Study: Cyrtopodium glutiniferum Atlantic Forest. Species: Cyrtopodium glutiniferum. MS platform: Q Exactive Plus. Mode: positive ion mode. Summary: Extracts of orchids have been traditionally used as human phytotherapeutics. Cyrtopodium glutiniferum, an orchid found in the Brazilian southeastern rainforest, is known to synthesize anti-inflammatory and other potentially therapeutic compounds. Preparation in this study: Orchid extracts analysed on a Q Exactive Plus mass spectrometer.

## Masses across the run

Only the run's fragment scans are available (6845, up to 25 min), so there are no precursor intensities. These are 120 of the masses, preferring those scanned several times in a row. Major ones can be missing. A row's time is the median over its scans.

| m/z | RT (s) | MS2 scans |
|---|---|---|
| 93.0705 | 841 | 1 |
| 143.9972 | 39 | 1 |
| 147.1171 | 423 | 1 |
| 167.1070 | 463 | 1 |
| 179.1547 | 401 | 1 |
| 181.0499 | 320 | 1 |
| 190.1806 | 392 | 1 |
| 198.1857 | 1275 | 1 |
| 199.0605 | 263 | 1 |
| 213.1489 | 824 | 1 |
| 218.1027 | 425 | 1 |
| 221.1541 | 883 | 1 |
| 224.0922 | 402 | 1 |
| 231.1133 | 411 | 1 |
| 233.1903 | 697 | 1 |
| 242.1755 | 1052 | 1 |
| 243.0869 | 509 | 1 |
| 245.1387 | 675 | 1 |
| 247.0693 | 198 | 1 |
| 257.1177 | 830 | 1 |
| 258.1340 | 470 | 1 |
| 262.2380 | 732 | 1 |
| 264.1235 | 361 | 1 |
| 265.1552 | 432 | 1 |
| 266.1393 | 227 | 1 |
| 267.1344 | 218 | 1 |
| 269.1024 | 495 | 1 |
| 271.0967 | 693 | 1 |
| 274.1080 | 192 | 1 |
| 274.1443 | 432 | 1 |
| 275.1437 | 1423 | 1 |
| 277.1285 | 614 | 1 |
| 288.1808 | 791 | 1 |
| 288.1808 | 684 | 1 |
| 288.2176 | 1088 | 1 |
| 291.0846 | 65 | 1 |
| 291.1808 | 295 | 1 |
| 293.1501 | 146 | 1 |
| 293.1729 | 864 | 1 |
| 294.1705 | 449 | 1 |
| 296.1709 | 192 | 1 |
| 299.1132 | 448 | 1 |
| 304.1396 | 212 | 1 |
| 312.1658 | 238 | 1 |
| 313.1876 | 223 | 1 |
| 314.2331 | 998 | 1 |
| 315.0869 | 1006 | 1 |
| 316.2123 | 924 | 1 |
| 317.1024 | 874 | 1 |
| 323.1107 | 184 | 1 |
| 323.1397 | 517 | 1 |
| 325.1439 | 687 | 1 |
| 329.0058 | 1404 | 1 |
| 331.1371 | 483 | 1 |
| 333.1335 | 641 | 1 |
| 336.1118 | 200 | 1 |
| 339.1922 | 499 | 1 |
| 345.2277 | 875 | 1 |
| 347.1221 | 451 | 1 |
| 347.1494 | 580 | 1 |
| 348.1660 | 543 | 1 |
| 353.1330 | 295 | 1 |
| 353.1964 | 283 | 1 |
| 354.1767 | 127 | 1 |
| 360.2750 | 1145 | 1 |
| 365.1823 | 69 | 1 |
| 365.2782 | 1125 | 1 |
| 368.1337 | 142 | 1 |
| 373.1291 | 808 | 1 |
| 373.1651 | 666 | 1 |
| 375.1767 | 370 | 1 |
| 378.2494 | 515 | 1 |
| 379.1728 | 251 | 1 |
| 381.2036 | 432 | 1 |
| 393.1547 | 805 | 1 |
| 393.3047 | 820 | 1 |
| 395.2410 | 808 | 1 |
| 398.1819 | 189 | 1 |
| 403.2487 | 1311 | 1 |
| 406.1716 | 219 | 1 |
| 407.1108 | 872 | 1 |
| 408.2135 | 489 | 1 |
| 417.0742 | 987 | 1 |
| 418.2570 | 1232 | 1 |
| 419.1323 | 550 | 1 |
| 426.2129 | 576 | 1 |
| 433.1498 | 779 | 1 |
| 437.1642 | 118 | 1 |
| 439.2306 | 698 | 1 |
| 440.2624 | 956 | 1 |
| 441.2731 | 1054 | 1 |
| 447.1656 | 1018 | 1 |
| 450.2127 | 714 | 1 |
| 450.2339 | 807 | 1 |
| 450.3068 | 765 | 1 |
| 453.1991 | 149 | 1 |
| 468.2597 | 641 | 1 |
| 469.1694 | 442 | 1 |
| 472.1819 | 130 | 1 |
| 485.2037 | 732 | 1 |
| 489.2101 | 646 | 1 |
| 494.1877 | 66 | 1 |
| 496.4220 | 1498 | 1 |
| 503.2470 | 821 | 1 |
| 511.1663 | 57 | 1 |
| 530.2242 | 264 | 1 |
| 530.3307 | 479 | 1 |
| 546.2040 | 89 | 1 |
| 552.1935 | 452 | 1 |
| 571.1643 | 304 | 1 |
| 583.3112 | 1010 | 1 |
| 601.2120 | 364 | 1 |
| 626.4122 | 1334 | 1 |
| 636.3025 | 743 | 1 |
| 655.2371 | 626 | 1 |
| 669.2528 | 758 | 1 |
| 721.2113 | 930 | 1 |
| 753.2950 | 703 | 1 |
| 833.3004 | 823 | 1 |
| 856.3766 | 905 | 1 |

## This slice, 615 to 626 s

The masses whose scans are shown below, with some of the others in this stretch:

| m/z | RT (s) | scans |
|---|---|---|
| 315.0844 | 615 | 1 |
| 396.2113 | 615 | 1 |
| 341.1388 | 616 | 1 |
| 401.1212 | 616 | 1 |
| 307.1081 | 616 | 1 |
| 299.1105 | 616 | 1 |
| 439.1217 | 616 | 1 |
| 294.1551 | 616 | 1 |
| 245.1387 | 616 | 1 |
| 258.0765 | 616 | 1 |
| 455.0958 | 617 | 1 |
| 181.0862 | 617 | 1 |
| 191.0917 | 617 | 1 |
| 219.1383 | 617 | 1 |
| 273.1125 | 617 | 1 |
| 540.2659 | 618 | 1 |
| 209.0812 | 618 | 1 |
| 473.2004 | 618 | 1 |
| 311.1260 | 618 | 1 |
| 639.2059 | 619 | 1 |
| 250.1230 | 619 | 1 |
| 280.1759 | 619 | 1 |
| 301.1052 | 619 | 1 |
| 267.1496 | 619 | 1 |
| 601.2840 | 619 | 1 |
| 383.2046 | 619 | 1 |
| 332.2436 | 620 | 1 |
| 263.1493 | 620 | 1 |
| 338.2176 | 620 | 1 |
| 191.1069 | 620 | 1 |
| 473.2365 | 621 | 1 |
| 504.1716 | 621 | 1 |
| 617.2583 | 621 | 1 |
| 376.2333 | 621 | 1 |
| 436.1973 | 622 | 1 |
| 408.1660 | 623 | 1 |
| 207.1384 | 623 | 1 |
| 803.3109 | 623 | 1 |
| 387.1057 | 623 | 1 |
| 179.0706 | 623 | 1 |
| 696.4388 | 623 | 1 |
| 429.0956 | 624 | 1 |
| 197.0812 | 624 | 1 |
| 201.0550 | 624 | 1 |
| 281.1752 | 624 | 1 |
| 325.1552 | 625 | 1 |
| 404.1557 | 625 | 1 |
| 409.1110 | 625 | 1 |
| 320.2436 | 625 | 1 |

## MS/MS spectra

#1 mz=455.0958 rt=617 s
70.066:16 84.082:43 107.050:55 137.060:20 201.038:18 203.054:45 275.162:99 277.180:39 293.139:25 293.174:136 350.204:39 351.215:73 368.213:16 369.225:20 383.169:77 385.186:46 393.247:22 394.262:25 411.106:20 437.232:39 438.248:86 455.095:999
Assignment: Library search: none. Formula: undetermined. Small ions: 107.050 C7H7O+, 84.082 C5H10N+.

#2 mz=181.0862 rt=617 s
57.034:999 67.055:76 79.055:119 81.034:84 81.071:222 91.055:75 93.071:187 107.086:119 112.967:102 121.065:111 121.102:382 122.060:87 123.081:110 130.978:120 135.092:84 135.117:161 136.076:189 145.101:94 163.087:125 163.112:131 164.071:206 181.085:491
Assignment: C10H13O3+; most likely C10H12O3 as [M+H]+. No structure assigned.
Fragment ions: 57.034: C3H5O+ (C7H8O2 lost) | 67.055: C5H7+ (C5H6O3 lost) | 79.055: C6H7+ (C4H6O3 lost) | 81.034: C5H5O+ (C5H8O2 lost) | 81.071: C6H9+ (C4H4O3 lost) | 91.055: C7H7+ (C3H6O3 lost) | 93.071: C7H9+ (C3H4O3 lost) | 107.086: C8H11+ (C2H2O3 lost) | 121.065: C8H9O+ (C2H4O2 lost) | 123.081: C8H11O+ (C2H2O2 lost) | 181.085: C10H13O3+ (precursor)

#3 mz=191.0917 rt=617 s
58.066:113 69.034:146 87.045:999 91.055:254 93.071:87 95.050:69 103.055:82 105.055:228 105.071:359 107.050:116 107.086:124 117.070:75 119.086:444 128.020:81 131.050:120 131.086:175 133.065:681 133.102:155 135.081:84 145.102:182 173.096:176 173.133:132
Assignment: C8H15O5+; most likely C8H14O5 as [M+H]+. No structure assigned.

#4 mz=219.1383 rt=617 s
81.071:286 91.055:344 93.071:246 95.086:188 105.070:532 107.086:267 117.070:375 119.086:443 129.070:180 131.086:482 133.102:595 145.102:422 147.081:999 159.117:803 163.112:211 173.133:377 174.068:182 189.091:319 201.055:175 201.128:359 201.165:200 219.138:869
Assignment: Composition C14H19O2+; not identified further.
Fragment ions: 81.071: C6H9+ (C8H10O2 lost) | 91.055: C7H7+ (C7H12O2 lost) | 93.071: C7H9+ (C7H10O2 lost) | 95.086: C7H11+ (C7H8O2 lost) | 105.070: C8H9+ (C6H10O2 lost) | 107.086: C8H11+ (C6H8O2 lost) | 117.070: C9H9+ (C5H10O2 lost) | 119.086: C9H11+ (C5H8O2 lost) | 129.070: C10H9+ (C4H10O2 lost) | 131.086: C10H11+ (C4H8O2 lost) | 133.102: C10H13+ (C4H6O2 lost) | 145.102: C11H13+ (C3H6O2 lost) | 147.081: C10H11O+ (C4H8O lost) | 159.117: C12H15+ (C2H4O2 lost) | 163.112: C11H15O+ (C3H4O lost) | 173.133: C13H17+ (CH2O2 lost) | 189.091: C12H13O2+ (C2H6 lost) | 201.128: C14H17O+ (H2O lost) | 219.138: C14H19O2+ (precursor)

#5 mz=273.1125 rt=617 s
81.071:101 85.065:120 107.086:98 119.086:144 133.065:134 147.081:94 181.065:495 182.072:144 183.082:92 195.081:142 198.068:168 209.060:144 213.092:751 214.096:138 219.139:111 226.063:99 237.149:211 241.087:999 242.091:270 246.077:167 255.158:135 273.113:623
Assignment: Composition C16H17O4+; not identified further.
Fragment ions: 81.071: C6H9+ (C10H8O4 lost) | 85.065: C5H9O+ (C11H8O3 lost) | 107.086: C8H11+ (C8H6O4 lost) | 119.086: C9H11+ (C7H6O4 lost) | 133.065: C9H9O+ (C7H8O3 lost) | 147.081: C10H11O+ (C6H6O3 lost) | 181.065: C13H9O+ (C3H8O3 lost) | 183.082: C13H11O+ (C3H6O3 lost) | 195.081: C14H11O+ (C2H6O3 lost) | 198.068: C13H10O2+• | 209.060: C14H9O2+ | 213.092: C14H13O2+ (C2H4O2 lost) | 241.087: C15H13O3+ (CH4O lost) | 273.113: C16H17O4+ (precursor)

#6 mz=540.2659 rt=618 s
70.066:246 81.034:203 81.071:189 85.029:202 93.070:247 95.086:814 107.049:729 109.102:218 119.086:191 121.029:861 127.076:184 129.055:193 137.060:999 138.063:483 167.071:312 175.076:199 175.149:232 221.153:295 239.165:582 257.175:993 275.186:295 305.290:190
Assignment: Tentative composition C23H42NO13+. Another ion of the same compound would help confirm this.
Fragment ions: 81.034: C5H5O+ | 81.071: C6H9+ | 85.029: C4H5O2+ | 93.070: C7H9+ | 95.086: C7H11+ | 107.049: C7H7O+ | 109.102: C8H13+ | 119.086: C9H11+ | 121.029: C7H5O2+ | 127.076: C7H11O2+ | 129.055: C6H9O3+ | 137.060: C8H9O2+ | 167.071: C9H11O3+ | 175.076: C11H11O2+ | 175.149: C13H19+ | 239.165: C14H23O3+ | 275.186: C14H27O5+

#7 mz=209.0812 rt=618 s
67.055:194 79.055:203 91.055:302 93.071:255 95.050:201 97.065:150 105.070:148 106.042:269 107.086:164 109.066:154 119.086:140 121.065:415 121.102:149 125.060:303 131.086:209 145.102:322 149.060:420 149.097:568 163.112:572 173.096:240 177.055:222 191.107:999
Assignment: Composition C11H13O4+; not identified further.
Fragment ions: 67.055: C5H7+ (C6H6O4 lost) | 79.055: C6H7+ (C5H6O4 lost) | 91.055: C7H7+ (C4H6O4 lost) | 93.071: C7H9+ (C4H4O4 lost) | 95.050: C6H7O+ (C5H6O3 lost) | 97.065: C6H9O+ (C5H4O3 lost) | 105.070: C8H9+ (C3H4O4 lost) | 106.042: C7H6O+• | 107.086: C8H11+ (C3H2O4 lost) | 109.066: C7H9O+ (C4H4O3 lost) | 119.086: C9H11+ (C2H2O4 lost) | 121.065: C8H9O+ (C3H4O3 lost) | 121.102: C9H13+ (C2O4 lost) | 125.060: C7H9O2+ (C4H4O2 lost) | 131.086: C10H11+ (CH2O4 lost) | 149.060: C9H9O2+ (C2H4O2 lost) | 177.055: C10H9O3+ (CH4O lost)

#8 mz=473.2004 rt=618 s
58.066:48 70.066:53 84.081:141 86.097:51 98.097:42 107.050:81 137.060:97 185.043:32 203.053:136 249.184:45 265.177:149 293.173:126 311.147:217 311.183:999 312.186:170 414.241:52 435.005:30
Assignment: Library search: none. Formula: undetermined. Precursor loses C6H10O5 to 311.147. Small ions: 107.050 C7H7O+, 86.097 C5H12N+, 84.081 C5H10N+, 70.066 C4H8N+.

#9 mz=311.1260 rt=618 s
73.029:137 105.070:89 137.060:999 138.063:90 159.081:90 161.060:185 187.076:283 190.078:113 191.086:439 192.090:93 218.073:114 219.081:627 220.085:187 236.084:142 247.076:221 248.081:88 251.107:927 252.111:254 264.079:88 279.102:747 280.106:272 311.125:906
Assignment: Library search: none. Formula: undetermined. Small ions: 105.070 C8H9+, 73.029 C3H5O2+.

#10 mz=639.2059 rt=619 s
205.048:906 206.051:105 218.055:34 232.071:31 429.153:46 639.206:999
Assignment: C31H36NaO13+; most likely C31H36O13 as [M+Na]+. No structure assigned.
Fragment ions: 205.048: C9H10NaO4+ | 639.206: C31H36NaO13+ (precursor)

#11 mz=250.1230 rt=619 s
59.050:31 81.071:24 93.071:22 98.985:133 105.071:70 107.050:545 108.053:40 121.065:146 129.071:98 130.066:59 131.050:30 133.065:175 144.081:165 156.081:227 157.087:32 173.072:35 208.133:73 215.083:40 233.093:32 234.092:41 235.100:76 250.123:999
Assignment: Composition C17H16NO+; not identified further.
Fragment ions: 59.050: C3H7O+ (C14H9N lost) | 81.071: C6H9+ (C11H7NO lost) | 93.071: C7H9+ (C10H7NO lost) | 105.071: C8H9+ (C9H7NO lost) | 107.050: C7H7O+ (C10H9N lost) | 121.065: C8H9O+ (C9H7N lost) | 129.071: C10H9+ (C7H7NO lost) | 130.066: C9H8N+ (C8H8O lost) | 131.050: C9H7O+ (C8H9N lost) | 133.065: C9H9O+ (C8H7N lost) | 144.081: C10H10N+ (C7H6O lost) | 156.081: C11H10N+ (C6H6O lost) | 234.092: C16H12NO+ (CH4 lost) | 235.100: C16H13NO+• | 250.123: C17H16NO+ (precursor)

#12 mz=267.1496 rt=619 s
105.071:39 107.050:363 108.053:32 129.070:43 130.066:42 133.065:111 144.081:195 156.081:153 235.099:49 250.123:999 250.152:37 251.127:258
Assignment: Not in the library, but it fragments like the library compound (c1coc(CNCCc2c[nH]c3ccccc23)c1) offset by +26.0157 = +C2H2. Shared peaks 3, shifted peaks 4. That gives C17H18N2O ([M+H]+). Treat the relationship as a lead only.
Fragment ions: 107.050: C7H7O+ (C10H12N2 lost) | 130.066: C9H8N+ (C8H11NO lost) | 133.065: C9H9O+ (C8H10N2 lost) | 144.081: C10H10N+ (C7H9NO lost) | 156.081: C11H10N+ (C6H9NO lost) | 250.123: C17H16NO+ (NH3 lost)

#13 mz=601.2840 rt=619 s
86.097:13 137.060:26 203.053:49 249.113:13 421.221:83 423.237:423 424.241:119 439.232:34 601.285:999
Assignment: C27H46NaO13+; most likely C27H46O13 as [M+Na]+. No structure assigned.
Possible structures for C27H46O13 [M+Na]+ (probability): 14% CC(=CCOC1OC(CO)C(O)C(O)C1O)CCC=C(C)C(O)CC=C(C)COC1OC(CO)C(O)C(O)C1O (in silico) | 86% not listed
Fragment ions: 137.060: C8H9O2+ | 203.053: C6H12NaO6+ | 423.237: C21H36NaO7+ (C6H10O6 lost) | 439.232: C21H36NaO8+ (C6H10O5 lost) | 601.285: C27H46NaO13+ (precursor)

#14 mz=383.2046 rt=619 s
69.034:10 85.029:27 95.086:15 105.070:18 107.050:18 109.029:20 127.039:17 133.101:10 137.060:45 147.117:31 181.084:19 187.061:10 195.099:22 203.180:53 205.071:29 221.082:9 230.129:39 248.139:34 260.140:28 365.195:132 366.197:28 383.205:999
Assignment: C18H32NaO7+; most likely C18H32O7 as [M+Na]+. No structure assigned.
Fragment ions: 69.034: C4H5O+ | 85.029: C4H5O2+ | 95.086: C7H11+ | 105.070: C8H9+ | 107.050: C7H7O+ | 109.029: C6H5O2+ | 127.039: C6H7O3+ | 133.101: C10H13+ | 137.060: C8H9O2+ | 147.117: C11H15+ | 181.084: C8H14NaO3+ | 187.061: C8H11O5+ (C10H21NaO2 lost) | 195.099: C9H16NaO3+ (C9H16O4 lost) | 203.180: C15H23+ | 205.071: C8H13O6+ (C10H19NaO lost) | 365.195: C18H30NaO6+ (H2O lost) | 383.205: C18H32NaO7+ (precursor)

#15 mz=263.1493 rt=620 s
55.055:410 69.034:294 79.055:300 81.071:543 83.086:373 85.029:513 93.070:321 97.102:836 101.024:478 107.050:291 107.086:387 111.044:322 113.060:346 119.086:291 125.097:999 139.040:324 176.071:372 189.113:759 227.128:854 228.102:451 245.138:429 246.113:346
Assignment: C12H23O6+; most likely C12H22O6 as [M+H]+. No structure assigned.
Fragment ions: 55.055: C4H7+ | 69.034: C4H5O+ (C8H18O5 lost) | 79.055: C6H7+ | 81.071: C6H9+ (C6H14O6 lost) | 83.086: C6H11+ (C6H12O6 lost) | 85.029: C4H5O2+ (C8H18O4 lost) | 93.070: C7H9+ | 97.102: C7H13+ (C5H10O6 lost) | 101.024: C4H5O3+ (C8H18O3 lost) | 107.050: C7H7O+ | 107.086: C8H11+ | 111.044: C6H7O2+ | 113.060: C6H9O2+ (C6H14O4 lost) | 119.086: C9H11+ | 125.097: C8H13O+ (C4H10O5 lost) | 139.040: C7H7O3+ | 189.113: C9H17O4+ (C3H6O2 lost)

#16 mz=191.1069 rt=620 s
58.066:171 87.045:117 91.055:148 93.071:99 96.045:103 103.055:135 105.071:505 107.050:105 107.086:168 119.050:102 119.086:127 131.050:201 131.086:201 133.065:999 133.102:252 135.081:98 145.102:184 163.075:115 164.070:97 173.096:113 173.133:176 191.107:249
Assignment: Composition C12H15O2+; not identified further.
Fragment ions: 87.045: C4H7O2+ (C8H8 lost) | 91.055: C7H7+ (C5H8O2 lost) | 93.071: C7H9+ (C5H6O2 lost) | 103.055: C8H7+ (C4H8O2 lost) | 105.071: C8H9+ (C4H6O2 lost) | 107.050: C7H7O+ (C5H8O lost) | 107.086: C8H11+ (C4H4O2 lost) | 119.050: C8H7O+ (C4H8O lost) | 119.086: C9H11+ (C3H4O2 lost) | 131.050: C9H7O+ (C3H8O lost) | 131.086: C10H11+ (C2H4O2 lost) | 133.065: C9H9O+ (C3H6O lost) | 133.102: C10H13+ (C2H2O2 lost) | 135.081: C9H11O+ (C3H4O lost) | 145.102: C11H13+ (CH2O2 lost) | 163.075: C10H11O2+ (C2H4 lost) | 191.107: C12H15O2+ (precursor)

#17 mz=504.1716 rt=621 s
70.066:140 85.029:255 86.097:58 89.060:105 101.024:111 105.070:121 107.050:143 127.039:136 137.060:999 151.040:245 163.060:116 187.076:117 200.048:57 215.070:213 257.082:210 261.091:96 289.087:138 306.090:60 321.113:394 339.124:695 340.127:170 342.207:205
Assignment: C21H30NO13+; most likely C21H26O13 as [M+NH4]+. No structure assigned.
Fragment ions: 85.029: C4H5O2+ | 89.060: C4H9O2+ | 101.024: C4H5O3+ | 105.070: C8H9+ | 107.050: C7H7O+ | 127.039: C6H7O3+ | 137.060: C8H9O2+ | 151.040: C8H7O3+ | 163.060: C6H11O5+ | 187.076: C12H11O2+ | 257.082: C15H13O4+ | 261.091: C18H13O2+ | 321.113: C20H17O4+ | 339.124: C20H19O5+

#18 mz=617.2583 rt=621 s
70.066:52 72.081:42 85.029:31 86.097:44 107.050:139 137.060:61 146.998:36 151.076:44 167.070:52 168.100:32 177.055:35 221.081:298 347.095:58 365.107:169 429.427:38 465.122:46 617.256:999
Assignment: Comes out with scan 13, and together they fit one molecule, C27H46O13, as [M+Na]+ there and [M+K]+ here. Without that clue: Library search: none. Formula: undetermined. Small ions: 151.076 C9H11O2+, 107.050 C7H7O+, 86.097 C5H12N+, 85.029 C4H5O2+, 72.081 C4H10N+, 70.066 C4H8N+.

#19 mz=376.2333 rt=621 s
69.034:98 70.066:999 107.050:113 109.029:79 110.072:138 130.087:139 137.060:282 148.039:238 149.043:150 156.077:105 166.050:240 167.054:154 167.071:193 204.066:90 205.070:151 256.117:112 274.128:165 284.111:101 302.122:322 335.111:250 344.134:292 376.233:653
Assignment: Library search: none. Formula: undetermined. Small ions: 156.077 C6H10N3O2+, 130.087 C6H12NO2+, 110.072 C5H8N3+, 109.029 C6H5O2+, 107.050 C7H7O+, 70.066 C4H8N+, 69.034 C4H5O+.

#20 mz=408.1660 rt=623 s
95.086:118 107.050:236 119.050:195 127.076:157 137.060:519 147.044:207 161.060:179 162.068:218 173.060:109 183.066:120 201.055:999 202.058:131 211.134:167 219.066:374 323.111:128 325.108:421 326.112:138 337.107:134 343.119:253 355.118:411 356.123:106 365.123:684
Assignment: C20H26NO8+; most likely C20H22O8 as [M+NH4]+. No structure assigned.
Fragment ions: 95.086: C7H11+ | 107.050: C7H7O+ | 119.050: C8H7O+ | 127.076: C7H11O2+ | 137.060: C8H9O2+ | 147.044: C9H7O2+ | 161.060: C10H9O2+ | 162.068: C10H10O2+• | 173.060: C11H9O2+ | 183.066: C9H11O4+ | 201.055: C12H9O3+ | 211.134: C12H19O3+ (C8H7NO5 lost) | 219.066: C12H11O4+ (C8H15NO4 lost) | 325.108: C19H17O5+ | 343.119: C19H19O6+

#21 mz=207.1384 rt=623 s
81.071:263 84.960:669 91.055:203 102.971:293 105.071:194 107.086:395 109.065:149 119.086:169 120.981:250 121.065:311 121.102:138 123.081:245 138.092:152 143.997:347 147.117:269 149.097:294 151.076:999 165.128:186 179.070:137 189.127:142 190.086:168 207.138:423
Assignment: Composition C13H19O2+; not identified further.
Possible structures for C13H18O2 [M+H]+ (probability): 24% CC1=CCC2(O1)C(C)=CC(=O)CC2(C)C | 8% 4-Oxo-b-ionone, CC(=O)C=CC1=C(C)C(=O)CCC1(C)C | 3% C=CC1OC1C1C(C)=CC(=O)CC1(C)C (in silico) | 65% not listed
Fragment ions: 81.071: C6H9+ (C7H10O2 lost) | 91.055: C7H7+ (C6H12O2 lost) | 105.071: C8H9+ (C5H10O2 lost) | 107.086: C8H11+ (C5H8O2 lost) | 109.065: C7H9O+ (C6H10O lost) | 119.086: C9H11+ (C4H8O2 lost) | 121.065: C8H9O+ (C5H10O lost) | 121.102: C9H13+ (C4H6O2 lost) | 123.081: C8H11O+ (C5H8O lost) | 147.117: C11H15+ (C2H4O2 lost) | 149.097: C10H13O+ (C3H6O lost) | 151.076: C9H11O2+ (C4H8 lost) | 165.128: C11H17O+ (C2H2O lost) | 207.138: C13H19O2+ (precursor)

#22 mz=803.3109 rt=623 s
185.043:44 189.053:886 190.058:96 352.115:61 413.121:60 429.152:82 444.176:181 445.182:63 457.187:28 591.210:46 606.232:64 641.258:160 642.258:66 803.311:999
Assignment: C38H52NaO17+; most likely C38H52O17 as [M+Na]+. No structure assigned. Likely class: Lignan glycosides.
Possible structures for C38H52O17 [M+Na]+ (probability): 14% COc1cc(C(O)C(CO)Oc2c(OC)cc(CC(CO)C(CO)Cc3cc(OC)c(OC4OC(CO)C(O)C(O)C4O)c(OC)c3)cc2OC)ccc1O (in silico) | 86% not listed
Fragment ions: 185.043: C6H10NaO5+ | 189.053: C9H10NaO3+ | 429.152: C30H21O3+ | 591.210: C29H35O13+ | 803.311: C38H52NaO17+ (precursor)

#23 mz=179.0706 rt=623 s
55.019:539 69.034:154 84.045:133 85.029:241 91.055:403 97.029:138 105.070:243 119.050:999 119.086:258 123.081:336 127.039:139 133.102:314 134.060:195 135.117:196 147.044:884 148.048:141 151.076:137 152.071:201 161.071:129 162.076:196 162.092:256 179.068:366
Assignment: Composition C10H11O3+; not identified further.
Possible structures for C10H10O3 [M+H]+ (probability): 10% Methyl 4-hydroxycinnamate, COC(=O)C=Cc1ccc(O)cc1 | 6% Coniferyl aldehyde, COc1cc(C=CC=O)ccc1O | 84% not listed
Fragment ions: 55.019: C3H3O+ (C7H8O2 lost) | 69.034: C4H5O+ (C6H6O2 lost) | 85.029: C4H5O2+ (C6H6O lost) | 91.055: C7H7+ (C3H4O3 lost) | 97.029: C5H5O2+ (C5H6O lost) | 105.070: C8H9+ (C2H2O3 lost) | 119.050: C8H7O+ (C2H4O2 lost) | 123.081: C8H11O+ (C2O2 lost) | 127.039: C6H7O3+ (C4H4 lost) | 147.044: C9H7O2+ (CH4O lost) | 151.076: C9H11O2+ (CO lost)

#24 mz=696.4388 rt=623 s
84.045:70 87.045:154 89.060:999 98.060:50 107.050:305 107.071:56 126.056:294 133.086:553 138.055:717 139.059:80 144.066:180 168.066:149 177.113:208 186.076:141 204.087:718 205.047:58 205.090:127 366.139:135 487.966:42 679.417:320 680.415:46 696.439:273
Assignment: Tentative composition C30H66NO16+.
Fragment ions: 87.045: C4H7O2+ | 89.060: C4H9O2+ | 107.050: C7H7O+ | 107.071: C4H11O3+ | 133.086: C6H13O3+ | 168.066: C8H10NO3+ | 177.113: C8H17O4+ | 186.076: C8H12NO4+ | 204.087: C8H14NO5+ | 696.439: C30H66NO16+ (precursor)

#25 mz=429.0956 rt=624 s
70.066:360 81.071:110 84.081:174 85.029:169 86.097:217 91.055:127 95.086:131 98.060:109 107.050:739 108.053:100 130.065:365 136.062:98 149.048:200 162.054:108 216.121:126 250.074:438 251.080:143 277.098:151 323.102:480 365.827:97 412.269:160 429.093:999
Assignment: Appears at about the same time as scan 20, and together they fit one molecule, C20H22O8, as [M+NH4]+ there and [M+K]+ here. Going by this scan only: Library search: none. Formula: undetermined. Small ions: 136.062 C5H6N5+, 130.065 C9H8N+, 107.050 C7H7O+, 98.060 C5H8NO+, 95.086 C7H11+, 91.055 C7H7+, 86.097 C5H12N+, 85.029 C4H5O2+, 84.081 C5H10N+, 81.071 C6H9+, 70.066 C4H8N+.

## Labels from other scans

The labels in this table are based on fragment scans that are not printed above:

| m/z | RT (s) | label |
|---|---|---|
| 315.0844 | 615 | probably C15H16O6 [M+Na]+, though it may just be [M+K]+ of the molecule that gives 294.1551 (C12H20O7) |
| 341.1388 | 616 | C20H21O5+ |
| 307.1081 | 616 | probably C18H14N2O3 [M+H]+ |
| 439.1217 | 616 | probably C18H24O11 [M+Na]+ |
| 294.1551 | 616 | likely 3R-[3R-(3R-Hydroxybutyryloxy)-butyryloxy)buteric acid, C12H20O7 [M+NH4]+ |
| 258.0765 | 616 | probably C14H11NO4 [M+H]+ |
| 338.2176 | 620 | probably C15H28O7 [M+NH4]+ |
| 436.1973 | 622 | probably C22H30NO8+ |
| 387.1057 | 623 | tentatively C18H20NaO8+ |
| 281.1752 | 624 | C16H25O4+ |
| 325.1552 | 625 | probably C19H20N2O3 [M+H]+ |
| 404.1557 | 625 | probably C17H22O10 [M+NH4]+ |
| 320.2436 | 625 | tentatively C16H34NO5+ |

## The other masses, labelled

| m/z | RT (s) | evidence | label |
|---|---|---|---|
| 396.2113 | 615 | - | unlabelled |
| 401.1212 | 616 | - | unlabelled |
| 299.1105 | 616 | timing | probably [M+Na]+ of the molecule that gives 294.1551 (C12H20O7) |
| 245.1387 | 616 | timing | probably [M+H-H2O]+ of the molecule that gives 263.1493 (C12H22O6) |
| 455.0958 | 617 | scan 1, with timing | probably [M+K]+ of the molecule that gives 439.1217 (C18H24O11) |
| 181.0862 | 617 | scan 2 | probably C10H12O3 [M+H]+ |
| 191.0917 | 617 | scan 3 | probably C8H14O5 [M+H]+ |
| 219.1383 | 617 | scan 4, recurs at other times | C14H19O2+ (perhaps background, or a peak's tail) |
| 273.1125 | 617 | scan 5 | C16H17O4+ |
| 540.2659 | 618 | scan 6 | tentatively C23H42NO13+ |
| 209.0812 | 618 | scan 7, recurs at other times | C11H13O4+ (perhaps background, or a peak's tail) |
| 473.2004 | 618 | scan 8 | unlabelled |
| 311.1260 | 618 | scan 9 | unlabelled |
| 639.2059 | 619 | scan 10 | probably C31H36O13 [M+Na]+ |
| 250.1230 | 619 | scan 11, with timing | probably [M+H-NH3]+ of the molecule that gives 267.1496 (C17H18N2O) |
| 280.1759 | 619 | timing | probably [M+NH4]+ of the molecule that gives 263.1493 (C12H22O6) |
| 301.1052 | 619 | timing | probably [M+K]+ of the molecule that gives 263.1493 (C12H22O6) |
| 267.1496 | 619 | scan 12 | probably C17H18N2O [M+H]+ |
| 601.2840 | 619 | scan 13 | probably C27H46O13 [M+Na]+ |
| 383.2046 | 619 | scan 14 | probably C18H32O7 [M+Na]+ |
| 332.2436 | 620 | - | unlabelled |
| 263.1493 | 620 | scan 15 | probably C12H22O6 [M+H]+ |
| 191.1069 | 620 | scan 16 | C12H15O2+ |
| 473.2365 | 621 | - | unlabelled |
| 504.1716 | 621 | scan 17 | probably C21H26O13 [M+NH4]+ |
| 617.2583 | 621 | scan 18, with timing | probably [M+K]+ of the molecule that gives 601.2840 (C27H46O13) |
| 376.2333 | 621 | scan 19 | unlabelled |
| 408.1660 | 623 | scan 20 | probably C20H22O8 [M+NH4]+ |
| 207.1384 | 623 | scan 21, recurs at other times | C13H19O2+ (perhaps background, or a peak's tail) |
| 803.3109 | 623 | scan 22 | probably C38H52O17 [M+Na]+ |
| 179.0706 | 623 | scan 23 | C10H11O3+ |
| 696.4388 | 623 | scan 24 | tentatively C30H66NO16+ |
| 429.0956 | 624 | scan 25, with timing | probably [M+K]+ of the molecule that gives 408.1660 (C20H22O8) |
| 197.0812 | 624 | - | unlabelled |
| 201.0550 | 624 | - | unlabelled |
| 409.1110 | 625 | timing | probably [M+Na]+ of the molecule that gives 404.1557 (C17H22O10) |

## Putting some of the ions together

- At 616 s, 2 masses probably come from one molecule, C18H24O11: 439.1217 [M+Na]+ and 455.0958 [M+K]+.
- At 616 s, 2 masses probably come from one molecule, likely 3R-[3R-(3R-Hydroxybutyryloxy)-butyryloxy)buteric acid (C12H20O7): 294.1551 [M+NH4]+ and 299.1105 [M+Na]+.
- At 619 s, 2 masses probably come from one molecule, C17H18N2O: 267.1496 [M+H]+ and 250.1230 [M+H-NH3]+.
- At 619 s, 2 masses probably come from one molecule, C27H46O13: 601.2840 [M+Na]+ and 617.2583 [M+K]+.
- At 620 s, 4 masses probably come from one molecule, C12H22O6: 263.1493 [M+H]+, 280.1759 [M+NH4]+, 301.1052 [M+K]+ and 245.1387 [M+H-H2O]+.
- At 623 s, 2 masses probably come from one molecule, C20H22O8: 408.1660 [M+NH4]+ and 429.0956 [M+K]+.
- At 625 s, 2 masses probably come from one molecule, C17H22O10: 404.1557 [M+NH4]+ and 409.1110 [M+Na]+.